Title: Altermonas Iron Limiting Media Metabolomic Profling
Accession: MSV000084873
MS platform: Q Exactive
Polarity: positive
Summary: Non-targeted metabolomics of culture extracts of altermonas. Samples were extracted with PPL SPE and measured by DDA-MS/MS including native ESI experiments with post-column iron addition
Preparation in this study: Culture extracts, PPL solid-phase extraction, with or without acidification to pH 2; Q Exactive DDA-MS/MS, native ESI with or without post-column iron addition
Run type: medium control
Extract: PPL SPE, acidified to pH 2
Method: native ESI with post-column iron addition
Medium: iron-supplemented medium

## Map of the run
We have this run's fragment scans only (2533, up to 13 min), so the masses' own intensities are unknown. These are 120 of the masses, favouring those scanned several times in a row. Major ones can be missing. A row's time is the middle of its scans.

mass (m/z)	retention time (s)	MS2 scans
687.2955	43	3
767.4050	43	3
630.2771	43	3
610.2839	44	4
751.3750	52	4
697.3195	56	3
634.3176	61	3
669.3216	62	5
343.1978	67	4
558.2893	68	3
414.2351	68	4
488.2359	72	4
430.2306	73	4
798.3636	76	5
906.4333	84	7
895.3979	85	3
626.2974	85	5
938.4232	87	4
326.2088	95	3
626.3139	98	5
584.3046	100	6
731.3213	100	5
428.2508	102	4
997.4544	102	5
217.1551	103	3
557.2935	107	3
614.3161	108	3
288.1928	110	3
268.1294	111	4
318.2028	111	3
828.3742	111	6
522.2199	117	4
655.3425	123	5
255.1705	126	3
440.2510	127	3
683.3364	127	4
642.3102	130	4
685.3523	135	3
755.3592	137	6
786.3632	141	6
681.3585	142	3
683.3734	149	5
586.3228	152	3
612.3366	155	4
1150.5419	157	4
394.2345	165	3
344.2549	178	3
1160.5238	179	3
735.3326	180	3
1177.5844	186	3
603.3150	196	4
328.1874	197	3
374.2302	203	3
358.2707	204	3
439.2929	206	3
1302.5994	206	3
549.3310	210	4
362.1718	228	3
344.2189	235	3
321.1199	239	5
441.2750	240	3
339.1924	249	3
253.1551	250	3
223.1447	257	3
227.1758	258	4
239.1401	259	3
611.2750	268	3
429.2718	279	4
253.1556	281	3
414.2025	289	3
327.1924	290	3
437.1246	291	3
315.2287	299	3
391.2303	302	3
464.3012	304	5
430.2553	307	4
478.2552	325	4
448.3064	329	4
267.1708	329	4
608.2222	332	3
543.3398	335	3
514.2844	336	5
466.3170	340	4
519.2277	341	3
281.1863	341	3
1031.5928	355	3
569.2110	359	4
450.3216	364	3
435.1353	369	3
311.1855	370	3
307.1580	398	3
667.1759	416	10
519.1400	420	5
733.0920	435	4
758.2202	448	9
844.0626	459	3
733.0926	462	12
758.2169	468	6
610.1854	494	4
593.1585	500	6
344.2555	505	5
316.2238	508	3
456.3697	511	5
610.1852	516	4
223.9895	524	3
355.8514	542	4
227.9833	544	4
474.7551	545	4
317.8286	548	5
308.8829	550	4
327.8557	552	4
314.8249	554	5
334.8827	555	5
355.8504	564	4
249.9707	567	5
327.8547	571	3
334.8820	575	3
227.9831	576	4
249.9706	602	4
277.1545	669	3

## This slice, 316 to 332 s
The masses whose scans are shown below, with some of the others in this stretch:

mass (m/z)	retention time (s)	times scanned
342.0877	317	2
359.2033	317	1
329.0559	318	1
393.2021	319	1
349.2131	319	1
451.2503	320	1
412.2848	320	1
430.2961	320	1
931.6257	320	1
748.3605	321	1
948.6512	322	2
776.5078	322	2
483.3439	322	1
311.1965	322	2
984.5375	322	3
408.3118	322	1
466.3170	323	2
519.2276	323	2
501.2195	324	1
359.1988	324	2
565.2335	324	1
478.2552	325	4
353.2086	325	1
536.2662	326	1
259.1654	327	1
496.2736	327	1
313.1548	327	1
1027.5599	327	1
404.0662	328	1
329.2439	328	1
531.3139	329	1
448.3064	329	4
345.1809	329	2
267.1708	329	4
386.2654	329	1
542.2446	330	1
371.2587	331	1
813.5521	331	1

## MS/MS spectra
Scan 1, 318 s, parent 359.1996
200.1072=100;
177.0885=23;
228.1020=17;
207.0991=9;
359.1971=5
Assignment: Ion formula probably C20H27N2O4+.
Assigned peaks: 200.1072: C13H14NO+ (loss of C7H13NO3) | 228.1020: C14H14NO2+ (loss of C6H13NO2) | 359.1971: precursor

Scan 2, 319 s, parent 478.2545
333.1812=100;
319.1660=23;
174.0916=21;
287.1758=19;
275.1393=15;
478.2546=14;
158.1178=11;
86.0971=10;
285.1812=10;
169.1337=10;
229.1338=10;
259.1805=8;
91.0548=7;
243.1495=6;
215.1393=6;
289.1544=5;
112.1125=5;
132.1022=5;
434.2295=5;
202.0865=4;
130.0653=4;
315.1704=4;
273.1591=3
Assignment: Ion formula probably C24H36N3O7+.
Assigned peaks: 86.0971: C5H12N+ | 91.0548: C7H7+ | 112.1125: C7H14N+ | 132.1022: C6H14NO2+ | 158.1178: C8H16NO2+ | 169.1337: C9H17N2O+ | 174.0916: C11H12NO+ | 202.0865: C12H12NO2+ | 215.1393: C10H19N2O3+ | 229.1338: C14H17N2O+ | 243.1495: C15H19N2O+ | 259.1805: C16H23N2O+ | 275.1393: C15H19N2O3+ | 285.1812: C14H25N2O4+ (loss of C10H11NO3) | 287.1758: C17H23N2O2+ (loss of C7H13NO5) | 289.1544: C16H21N2O3+ (loss of C8H15NO4) | 319.1660: C17H23N2O4+ (loss of C7H13NO3) | 333.1812: C18H25N2O4+ (loss of C6H11NO3) | 434.2295: C22H32N3O6+ (loss of C2H4O) | 478.2546: precursor

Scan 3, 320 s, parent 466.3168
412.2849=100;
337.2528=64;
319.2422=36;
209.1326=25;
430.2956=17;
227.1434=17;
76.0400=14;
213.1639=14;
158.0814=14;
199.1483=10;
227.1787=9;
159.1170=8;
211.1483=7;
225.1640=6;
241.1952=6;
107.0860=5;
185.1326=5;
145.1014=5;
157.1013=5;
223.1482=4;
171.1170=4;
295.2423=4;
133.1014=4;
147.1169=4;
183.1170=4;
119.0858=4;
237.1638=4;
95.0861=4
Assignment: glycocholic acid, C26H43NO6, [M+H]+, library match (level 2). SMILES CC(CCC(=O)NCC(=O)O)C1CCC2C3C(O)CC4CC(O)CCC4(C)C3CC(O)C12C.
Assigned peaks: 76.0400: C2H6NO2+ | 95.0861: C7H11+ | 107.0860: C8H11+ | 119.0858: C9H11+ | 133.1014: C10H13+ | 145.1014: C11H13+ | 147.1169: C11H15+ | 157.1013: C12H13+ | 158.0814: C7H12NO3+ (piece *C(C)CCC(=O)NCC(=O)O) | 159.1170: C12H15+ | 171.1170: C13H15+ | 183.1170: C14H15+ | 185.1326: C14H17+ | 199.1483: C15H19+ | 209.1326: C16H17+ | 211.1483: C16H19+ | 213.1639: C16H21+ | 223.1482: C17H19+ | 225.1640: C17H21+ | 227.1434: C16H19O+ | 237.1638: C18H21+ | 241.1952: C18H25+ | 319.2422: C24H31+ | 337.2528: C24H33O+ | 412.2849: C26H38NO3+ (loss of 3 H2O) | 430.2956: C26H40NO4+ (loss of 2 H2O)

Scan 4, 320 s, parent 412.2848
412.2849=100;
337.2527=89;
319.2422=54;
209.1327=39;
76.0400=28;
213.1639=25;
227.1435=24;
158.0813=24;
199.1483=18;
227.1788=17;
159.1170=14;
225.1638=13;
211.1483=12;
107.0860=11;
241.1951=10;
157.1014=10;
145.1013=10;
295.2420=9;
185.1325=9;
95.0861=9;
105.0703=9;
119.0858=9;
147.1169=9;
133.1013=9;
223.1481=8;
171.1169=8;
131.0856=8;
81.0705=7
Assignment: Composition C26H38NO3+; not identified further. Likely class: Steroids and steroid derivatives. May be an in-source fragment.
Assigned peaks: 76.0400: C2H6NO2+ | 81.0705: C6H9+ | 95.0861: C7H11+ | 105.0703: C8H9+ | 107.0860: C8H11+ | 119.0858: C9H11+ | 131.0856: C10H11+ | 133.1013: C10H13+ | 145.1013: C11H13+ | 147.1169: C11H15+ | 157.1014: C12H13+ | 158.0813: C7H12NO3+ | 159.1170: C12H15+ | 171.1169: C13H15+ | 185.1325: C14H17+ | 199.1483: C15H19+ | 209.1327: C16H17+ | 211.1483: C16H19+ | 213.1639: C16H21+ (loss of C10H17NO3) | 223.1481: C17H19+ (loss of C9H19NO3) | 225.1638: C17H21+ (loss of C9H17NO3) | 227.1435: C16H19O+ (loss of C10H19NO2) | 227.1788: C17H23+ (loss of C9H15NO3) | 241.1951: C18H25+ (loss of C8H13NO3) | 295.2420: C22H31+ (loss of C4H7NO3) | 319.2422: C24H31+ (loss of C2H7NO3) | 337.2527: C24H33O+ (loss of C2H5NO2) | 412.2849: precursor

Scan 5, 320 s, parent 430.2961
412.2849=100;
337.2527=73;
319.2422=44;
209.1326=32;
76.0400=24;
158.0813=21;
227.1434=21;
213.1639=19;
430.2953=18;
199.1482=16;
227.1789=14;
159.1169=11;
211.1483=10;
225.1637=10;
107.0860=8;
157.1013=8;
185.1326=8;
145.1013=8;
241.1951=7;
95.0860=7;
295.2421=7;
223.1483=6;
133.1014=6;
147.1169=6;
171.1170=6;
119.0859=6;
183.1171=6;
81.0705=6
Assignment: Comes out with scan 3, and the two masses fit one molecule, C26H43NO6, as [M+H]+ there and [M+H-2H2O]+ here. The ion is then C26H40NO4+.
Assigned peaks: 76.0400: C2H6NO2+ | 81.0705: C6H9+ | 95.0860: C7H11+ | 107.0860: C8H11+ | 119.0859: C9H11+ | 133.1014: C10H13+ | 145.1013: C11H13+ | 147.1169: C11H15+ | 157.1013: C12H13+ | 158.0813: C7H12NO3+ | 159.1169: C12H15+ | 171.1170: C13H15+ | 183.1171: C14H15+ | 185.1326: C14H17+ | 199.1482: C15H19+ | 209.1326: C16H17+ | 211.1483: C16H19+ | 213.1639: C16H21+ | 223.1483: C17H19+ | 225.1637: C17H21+ | 227.1434: C16H19O+ | 227.1789: C17H23+ | 241.1951: C18H25+ (loss of C8H15NO4) | 295.2421: C22H31+ (loss of C4H9NO4) | 319.2422: C24H31+ | 337.2527: C24H33O+ (loss of C2H7NO3) | 412.2849: C26H38NO3+ (loss of H2O) | 430.2953: precursor

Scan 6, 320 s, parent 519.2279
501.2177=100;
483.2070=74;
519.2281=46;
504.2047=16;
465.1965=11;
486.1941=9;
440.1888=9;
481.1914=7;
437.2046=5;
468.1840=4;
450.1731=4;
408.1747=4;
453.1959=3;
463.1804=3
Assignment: Candidate ion formulas, none certain: C33H31N2O4+, score 0.77; C19H36N4NaO11+, score 0.13; C25H35N4O6S+, score 0.10. Top candidate: [M+H]+ of C33H30N2O4. Assuming C33H31N2O4+: peaks explained: 501.2177 C33H29N2O3+, 483.2070 C33H27N2O2+, 465.1965 C33H25N2O+. Mass differences fit H2O to 501.2177, 2 H2O to 483.2070, 3 H2O to 465.1965.

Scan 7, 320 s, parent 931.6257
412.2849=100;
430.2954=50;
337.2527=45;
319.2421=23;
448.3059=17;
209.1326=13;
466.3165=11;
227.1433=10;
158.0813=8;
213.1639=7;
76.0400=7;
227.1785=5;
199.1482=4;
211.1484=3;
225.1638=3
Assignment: Elutes with scan 3, and together they fit one molecule, C26H43NO6, as [M+H]+ there and [2M+H]+ here. The ion is then C52H87N2O12+.
Assigned peaks: 76.0400: C2H6NO2+ | 158.0813: C7H12NO3+ | 199.1482: C15H19+ | 209.1326: C16H17+ | 213.1639: C16H21+ | 227.1433: C16H19O+ | 319.2421: C24H31+ | 337.2527: C24H33O+ | 412.2849: C26H38NO3+ | 430.2954: C26H40NO4+ | 448.3059: C26H42NO5+ | 466.3165: C26H44NO6+

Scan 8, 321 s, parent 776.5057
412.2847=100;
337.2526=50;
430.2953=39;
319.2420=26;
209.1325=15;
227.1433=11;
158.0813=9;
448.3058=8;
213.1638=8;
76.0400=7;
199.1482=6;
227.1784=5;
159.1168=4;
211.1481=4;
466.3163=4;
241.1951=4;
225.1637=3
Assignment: Fragments with one fitting formula: 158.0813 C7H12NO3+, 76.0400 C2H6NO2+.

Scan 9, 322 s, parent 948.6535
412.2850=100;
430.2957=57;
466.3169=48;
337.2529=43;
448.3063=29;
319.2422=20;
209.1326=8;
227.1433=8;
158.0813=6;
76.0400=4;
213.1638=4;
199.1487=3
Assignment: Comes out with scan 3, and together they fit one molecule, C26H43NO6, as [M+H]+ there and [2M+NH4]+ here. [2M+NH4]+ of C26H43NO6; best candidate, uncertain: glycocholic acid, CC(CCC(=O)NCC(=O)O)C1CCC2C3C(O)CC4CC(O)CCC4(C)C3CC(O)C12C. Likely class: Steroids and steroid derivatives. Another ion of the same compound would help confirm this.
Assigned peaks: 76.0400: C2H6NO2+ | 158.0813: C7H12NO3+ | 209.1326: C16H17+ | 213.1638: C16H21+ | 227.1433: C16H19O+ | 319.2422: C24H31+ | 337.2529: C24H33O+ | 412.2850: C26H38NO3+ | 430.2957: C26H40NO4+ | 448.3063: C26H42NO5+ | 466.3169: C26H44NO6+

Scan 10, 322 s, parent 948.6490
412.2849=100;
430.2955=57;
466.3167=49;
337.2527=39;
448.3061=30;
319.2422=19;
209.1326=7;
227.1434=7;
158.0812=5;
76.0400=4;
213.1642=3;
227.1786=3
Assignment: Comes out with scan 3, and together they fit one molecule, C26H43NO6, as [M+H]+ there and [2M+NH4]+ here. [2M+NH4]+ of C26H43NO6; best candidate, uncertain: glycocholic acid, CC(CCC(=O)NCC(=O)O)C1CCC2C3C(O)CC4CC(O)CCC4(C)C3CC(O)C12C. Likely class: Steroids and steroid derivatives. Another ion of the same compound would help confirm this.
Assigned peaks: 76.0400: C2H6NO2+ | 158.0812: C7H12NO3+ | 209.1326: C16H17+ | 227.1434: C16H19O+ | 319.2422: C24H31+ | 337.2527: C24H33O+ | 412.2849: C26H38NO3+ | 430.2955: C26H40NO4+ | 448.3061: C26H42NO5+ | 466.3167: C26H44NO6+

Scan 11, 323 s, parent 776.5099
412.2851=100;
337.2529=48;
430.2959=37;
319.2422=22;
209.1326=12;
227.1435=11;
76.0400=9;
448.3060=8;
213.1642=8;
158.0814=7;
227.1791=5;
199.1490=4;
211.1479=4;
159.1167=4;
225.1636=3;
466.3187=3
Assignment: Fragments with one fitting formula: 158.0814 C7H12NO3+, 76.0400 C2H6NO2+.

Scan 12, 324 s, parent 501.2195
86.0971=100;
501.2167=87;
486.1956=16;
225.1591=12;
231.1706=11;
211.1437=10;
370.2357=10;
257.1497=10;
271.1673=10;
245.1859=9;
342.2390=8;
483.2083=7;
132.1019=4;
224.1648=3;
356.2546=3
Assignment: Candidate ion formulas, none certain: C21H33N4O10+, score 0.32. Fragments with one fitting formula: 86.0971 C5H12N+. Often a marker: 86.0971 (leucine or isoleucine immonium); isomers are possible.

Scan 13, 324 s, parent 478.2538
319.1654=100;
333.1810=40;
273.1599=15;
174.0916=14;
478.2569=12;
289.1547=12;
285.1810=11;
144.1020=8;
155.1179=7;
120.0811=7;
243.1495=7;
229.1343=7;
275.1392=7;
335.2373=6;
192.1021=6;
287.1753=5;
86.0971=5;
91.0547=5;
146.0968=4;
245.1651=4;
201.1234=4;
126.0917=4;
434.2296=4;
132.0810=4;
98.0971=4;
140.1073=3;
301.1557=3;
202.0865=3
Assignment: C24H36N3O7+; most likely C24H35N3O7 as [M+H]+. No structure assigned. Likely class: Carboxylic acids and derivatives.
Assigned peaks: 86.0971: C5H12N+ | 91.0547: C7H7+ | 120.0811: C8H10N+ | 126.0917: C7H12NO+ | 144.1020: C7H14NO2+ | 146.0968: C10H12N+ | 155.1179: C8H15N2O+ | 174.0916: C11H12NO+ | 192.1021: C11H14NO2+ | 201.1234: C9H17N2O3+ | 229.1343: C14H17N2O+ | 243.1495: C15H19N2O+ | 245.1651: C15H21N2O+ | 273.1599: C16H21N2O2+ | 275.1392: C15H19N2O3+ | 285.1810: C14H25N2O4+ (loss of C10H11NO3) | 287.1753: C17H23N2O2+ (loss of C7H13NO5) | 289.1547: C16H21N2O3+ (loss of C8H15NO4) | 319.1654: C17H23N2O4+ (loss of C7H13NO3) | 333.1810: C18H25N2O4+ (loss of C6H11NO3) | 478.2569: precursor

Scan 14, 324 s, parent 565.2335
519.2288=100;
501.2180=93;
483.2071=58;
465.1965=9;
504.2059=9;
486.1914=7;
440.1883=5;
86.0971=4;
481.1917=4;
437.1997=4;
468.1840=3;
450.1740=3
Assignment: Candidate ion formulas, none certain: C34H33N2O6+, score 0.55. Top candidate: [M+H]+ of C34H32N2O6. Assuming C34H33N2O6+: peaks explained: 519.2288 C33H31N2O4+, 501.2180 C33H29N2O3+, 486.1914 C29H28NO6+, 483.2071 C33H27N2O2+, 481.1917 C33H25N2O2+, 465.1965 C33H25N2O+, 86.0971 C5H12N+. Mass differences fit CH2O2 to 519.2288, CH2O2 + H2O to 501.2180.

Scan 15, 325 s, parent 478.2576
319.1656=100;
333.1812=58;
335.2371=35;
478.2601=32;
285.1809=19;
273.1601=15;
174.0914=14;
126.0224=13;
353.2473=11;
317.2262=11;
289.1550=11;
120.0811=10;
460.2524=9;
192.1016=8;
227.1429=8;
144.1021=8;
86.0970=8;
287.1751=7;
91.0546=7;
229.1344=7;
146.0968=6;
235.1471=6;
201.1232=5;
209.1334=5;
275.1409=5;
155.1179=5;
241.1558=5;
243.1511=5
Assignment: C24H36N3O7+; most likely C24H35N3O7 as [M+H]+. No structure assigned. Likely class: Carboxylic acids and derivatives. A better scan would help confirm this.
Assigned peaks: 86.0970: C5H12N+ | 91.0546: C7H7+ | 120.0811: C8H10N+ | 144.1021: C7H14NO2+ | 146.0968: C10H12N+ | 155.1179: C8H15N2O+ | 174.0914: C11H12NO+ | 192.1016: C11H14NO2+ | 201.1232: C9H17N2O3+ | 209.1334: C16H17+ | 227.1429: C16H19O+ | 229.1344: C14H17N2O+ | 241.1558: C12H21N2O3+ | 273.1601: C16H21N2O2+ | 285.1809: C14H25N2O4+ (loss of C10H11NO3) | 287.1751: C17H23N2O2+ (loss of C7H13NO5) | 289.1550: C16H21N2O3+ (loss of C8H15NO4) | 319.1656: C17H23N2O4+ (loss of C7H13NO3) | 333.1812: C18H25N2O4+ (loss of C6H11NO3) | 335.2371: C22H29N3+• | 353.2473: C22H31N3O+• | 478.2601: precursor

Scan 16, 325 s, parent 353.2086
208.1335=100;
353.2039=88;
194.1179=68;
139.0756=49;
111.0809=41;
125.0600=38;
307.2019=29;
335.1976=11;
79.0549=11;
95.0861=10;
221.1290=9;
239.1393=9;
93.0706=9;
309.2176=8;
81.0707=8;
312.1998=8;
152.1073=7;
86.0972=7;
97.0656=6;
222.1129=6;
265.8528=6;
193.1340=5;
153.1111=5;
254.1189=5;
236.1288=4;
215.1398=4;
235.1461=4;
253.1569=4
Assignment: Candidate ion formulas, none certain: C18H29N2O5+, score 0.79. Top candidate: [M+H]+ of C18H28N2O5. Assuming C18H29N2O5+: assigned product ions: 335.1976 C18H27N2O4+, 309.2176 C17H29N2O3+, 307.2019 C17H27N2O3+, 254.1189 C16H16NO2+, 239.1393 C12H19N2O3+, 236.1288 C13H18NO3+, 222.1129 C12H16NO3+, 221.1290 C12H17N2O2+, 215.1398 C10H19N2O3+, 208.1335 C12H18NO2+, 194.1179 C11H16NO2+, 193.1340 C11H17N2O+, 152.1073 C9H14NO+, 139.0756 C8H11O2+, 125.0600 C7H9O2+, 111.0809 C7H11O+, 97.0656 C6H9O+, 95.0861 C7H11+, 93.0706 C7H9+, 86.0972 C5H12N+, 81.0707 C6H9+, 79.0549 C6H7+. Mass differences fit H2O to 335.1976.

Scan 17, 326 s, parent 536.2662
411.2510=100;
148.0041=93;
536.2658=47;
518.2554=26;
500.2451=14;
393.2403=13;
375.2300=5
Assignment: [M+Na]+ of C26H43NO7S; probably CC(CCC(=O)NCCS(=O)(=O)O)C1CCC2C3C(O)CC4CC(=O)CCC4(C)C3CC(O)C12C or a near isomer.
Structure candidates for C26H43NO7S [M+Na]+, most likely first: CC(CCC(=O)NCCS(=O)(=O)O)C1CCC2C3C(O)CC4CC(=O)CCC4(C)C3CC(O)C12C (29%) | not listed (71%)
Assigned peaks: 411.2510: C24H36NaO4+ (loss of C2H7NO3S) | 518.2554: C26H41NNaO6S+ (loss of H2O) | 536.2658: precursor

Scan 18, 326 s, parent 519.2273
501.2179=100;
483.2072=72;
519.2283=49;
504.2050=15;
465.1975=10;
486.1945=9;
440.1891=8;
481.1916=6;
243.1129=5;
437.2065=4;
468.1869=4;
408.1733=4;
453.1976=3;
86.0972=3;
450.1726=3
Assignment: Candidate ion formulas, none certain: C33H31N2O4+, score 0.70; C25H35N4O6S+, score 0.22. Top candidate: [M+H]+ of C33H30N2O4. Assuming C33H31N2O4+: fragment formulas: 501.2179 C33H29N2O3+, 483.2072 C33H27N2O2+, 465.1975 C33H25N2O+, 243.1129 C14H15N2O2+. Mass differences fit H2O to 501.2179, 2 H2O to 483.2072.

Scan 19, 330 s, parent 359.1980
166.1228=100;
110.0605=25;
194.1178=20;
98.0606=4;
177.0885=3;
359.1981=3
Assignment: Candidate ion formulas, none certain: C20H27N2O4+, score 0.38. Fragments with one fitting formula: 166.1228 C10H16NO+, 110.0605 C6H8NO+.

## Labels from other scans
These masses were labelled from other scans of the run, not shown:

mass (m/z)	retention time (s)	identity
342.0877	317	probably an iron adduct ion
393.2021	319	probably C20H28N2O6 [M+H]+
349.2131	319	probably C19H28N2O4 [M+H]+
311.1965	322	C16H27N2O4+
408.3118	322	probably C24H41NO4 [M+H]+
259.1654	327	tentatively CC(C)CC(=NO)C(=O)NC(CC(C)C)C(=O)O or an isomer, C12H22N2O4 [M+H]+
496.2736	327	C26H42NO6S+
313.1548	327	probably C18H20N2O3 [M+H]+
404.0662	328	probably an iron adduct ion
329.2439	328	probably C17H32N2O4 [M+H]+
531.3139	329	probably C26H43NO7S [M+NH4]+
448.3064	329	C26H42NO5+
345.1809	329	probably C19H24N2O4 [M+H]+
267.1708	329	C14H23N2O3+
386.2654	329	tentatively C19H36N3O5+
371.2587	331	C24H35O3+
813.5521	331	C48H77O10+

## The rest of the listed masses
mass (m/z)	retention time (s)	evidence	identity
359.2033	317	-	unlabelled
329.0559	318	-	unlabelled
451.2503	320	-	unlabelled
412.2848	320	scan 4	C26H38NO3+
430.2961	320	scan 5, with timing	probably [M+H-2H2O]+ of the molecule that gives 466.3170 (putatively glycocholic acid)
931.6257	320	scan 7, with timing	probably [2M+H]+ of the molecule that gives 466.3170 (putatively glycocholic acid)
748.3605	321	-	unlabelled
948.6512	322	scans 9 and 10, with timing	probably [2M+NH4]+ of the molecule that gives 466.3170 (putatively glycocholic acid)
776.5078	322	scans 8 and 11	unlabelled
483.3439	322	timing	probably [M+NH4]+ of the molecule that gives 466.3170 (putatively glycocholic acid)
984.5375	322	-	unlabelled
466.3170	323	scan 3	putatively glycocholic acid, C26H43NO6 [M+H]+
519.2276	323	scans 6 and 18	unlabelled
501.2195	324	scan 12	unlabelled
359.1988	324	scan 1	tentatively C20H27N2O4+
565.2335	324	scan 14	unlabelled
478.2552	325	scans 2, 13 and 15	probably C24H35N3O7 [M+H]+
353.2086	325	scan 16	unlabelled
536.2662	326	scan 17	likely CC(CCC(=O)NCCS(=O)(=O)O)C1CCC2C3C(O)CC4CC(=O)CCC4(C)C3CC(O)C12C or an isomer, C26H43NO7S [M+Na]+
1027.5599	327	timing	probably [2M+H]+ of the molecule that gives 536.2662 (C26H43NO7S)
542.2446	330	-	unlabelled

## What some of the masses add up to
- At 323 s, 5 masses probably come from one molecule, putatively glycocholic acid (C26H43NO6): 466.3170 [M+H]+, 483.3439 [M+NH4]+, 430.2961 [M+H-2H2O]+, 931.6257 [2M+H]+ and 948.6512 [2M+NH4]+.
- At 326 s, 2 masses probably come from one molecule, likely CC(CCC(=O)NCCS(=O)(=O)O)C1CCC2C3C(O)CC4CC(=O)CCC4(C)C3CC(O)C12C or an isomer (C26H43NO7S): 536.2662 [M+Na]+ and 1027.5599 [2M+H]+.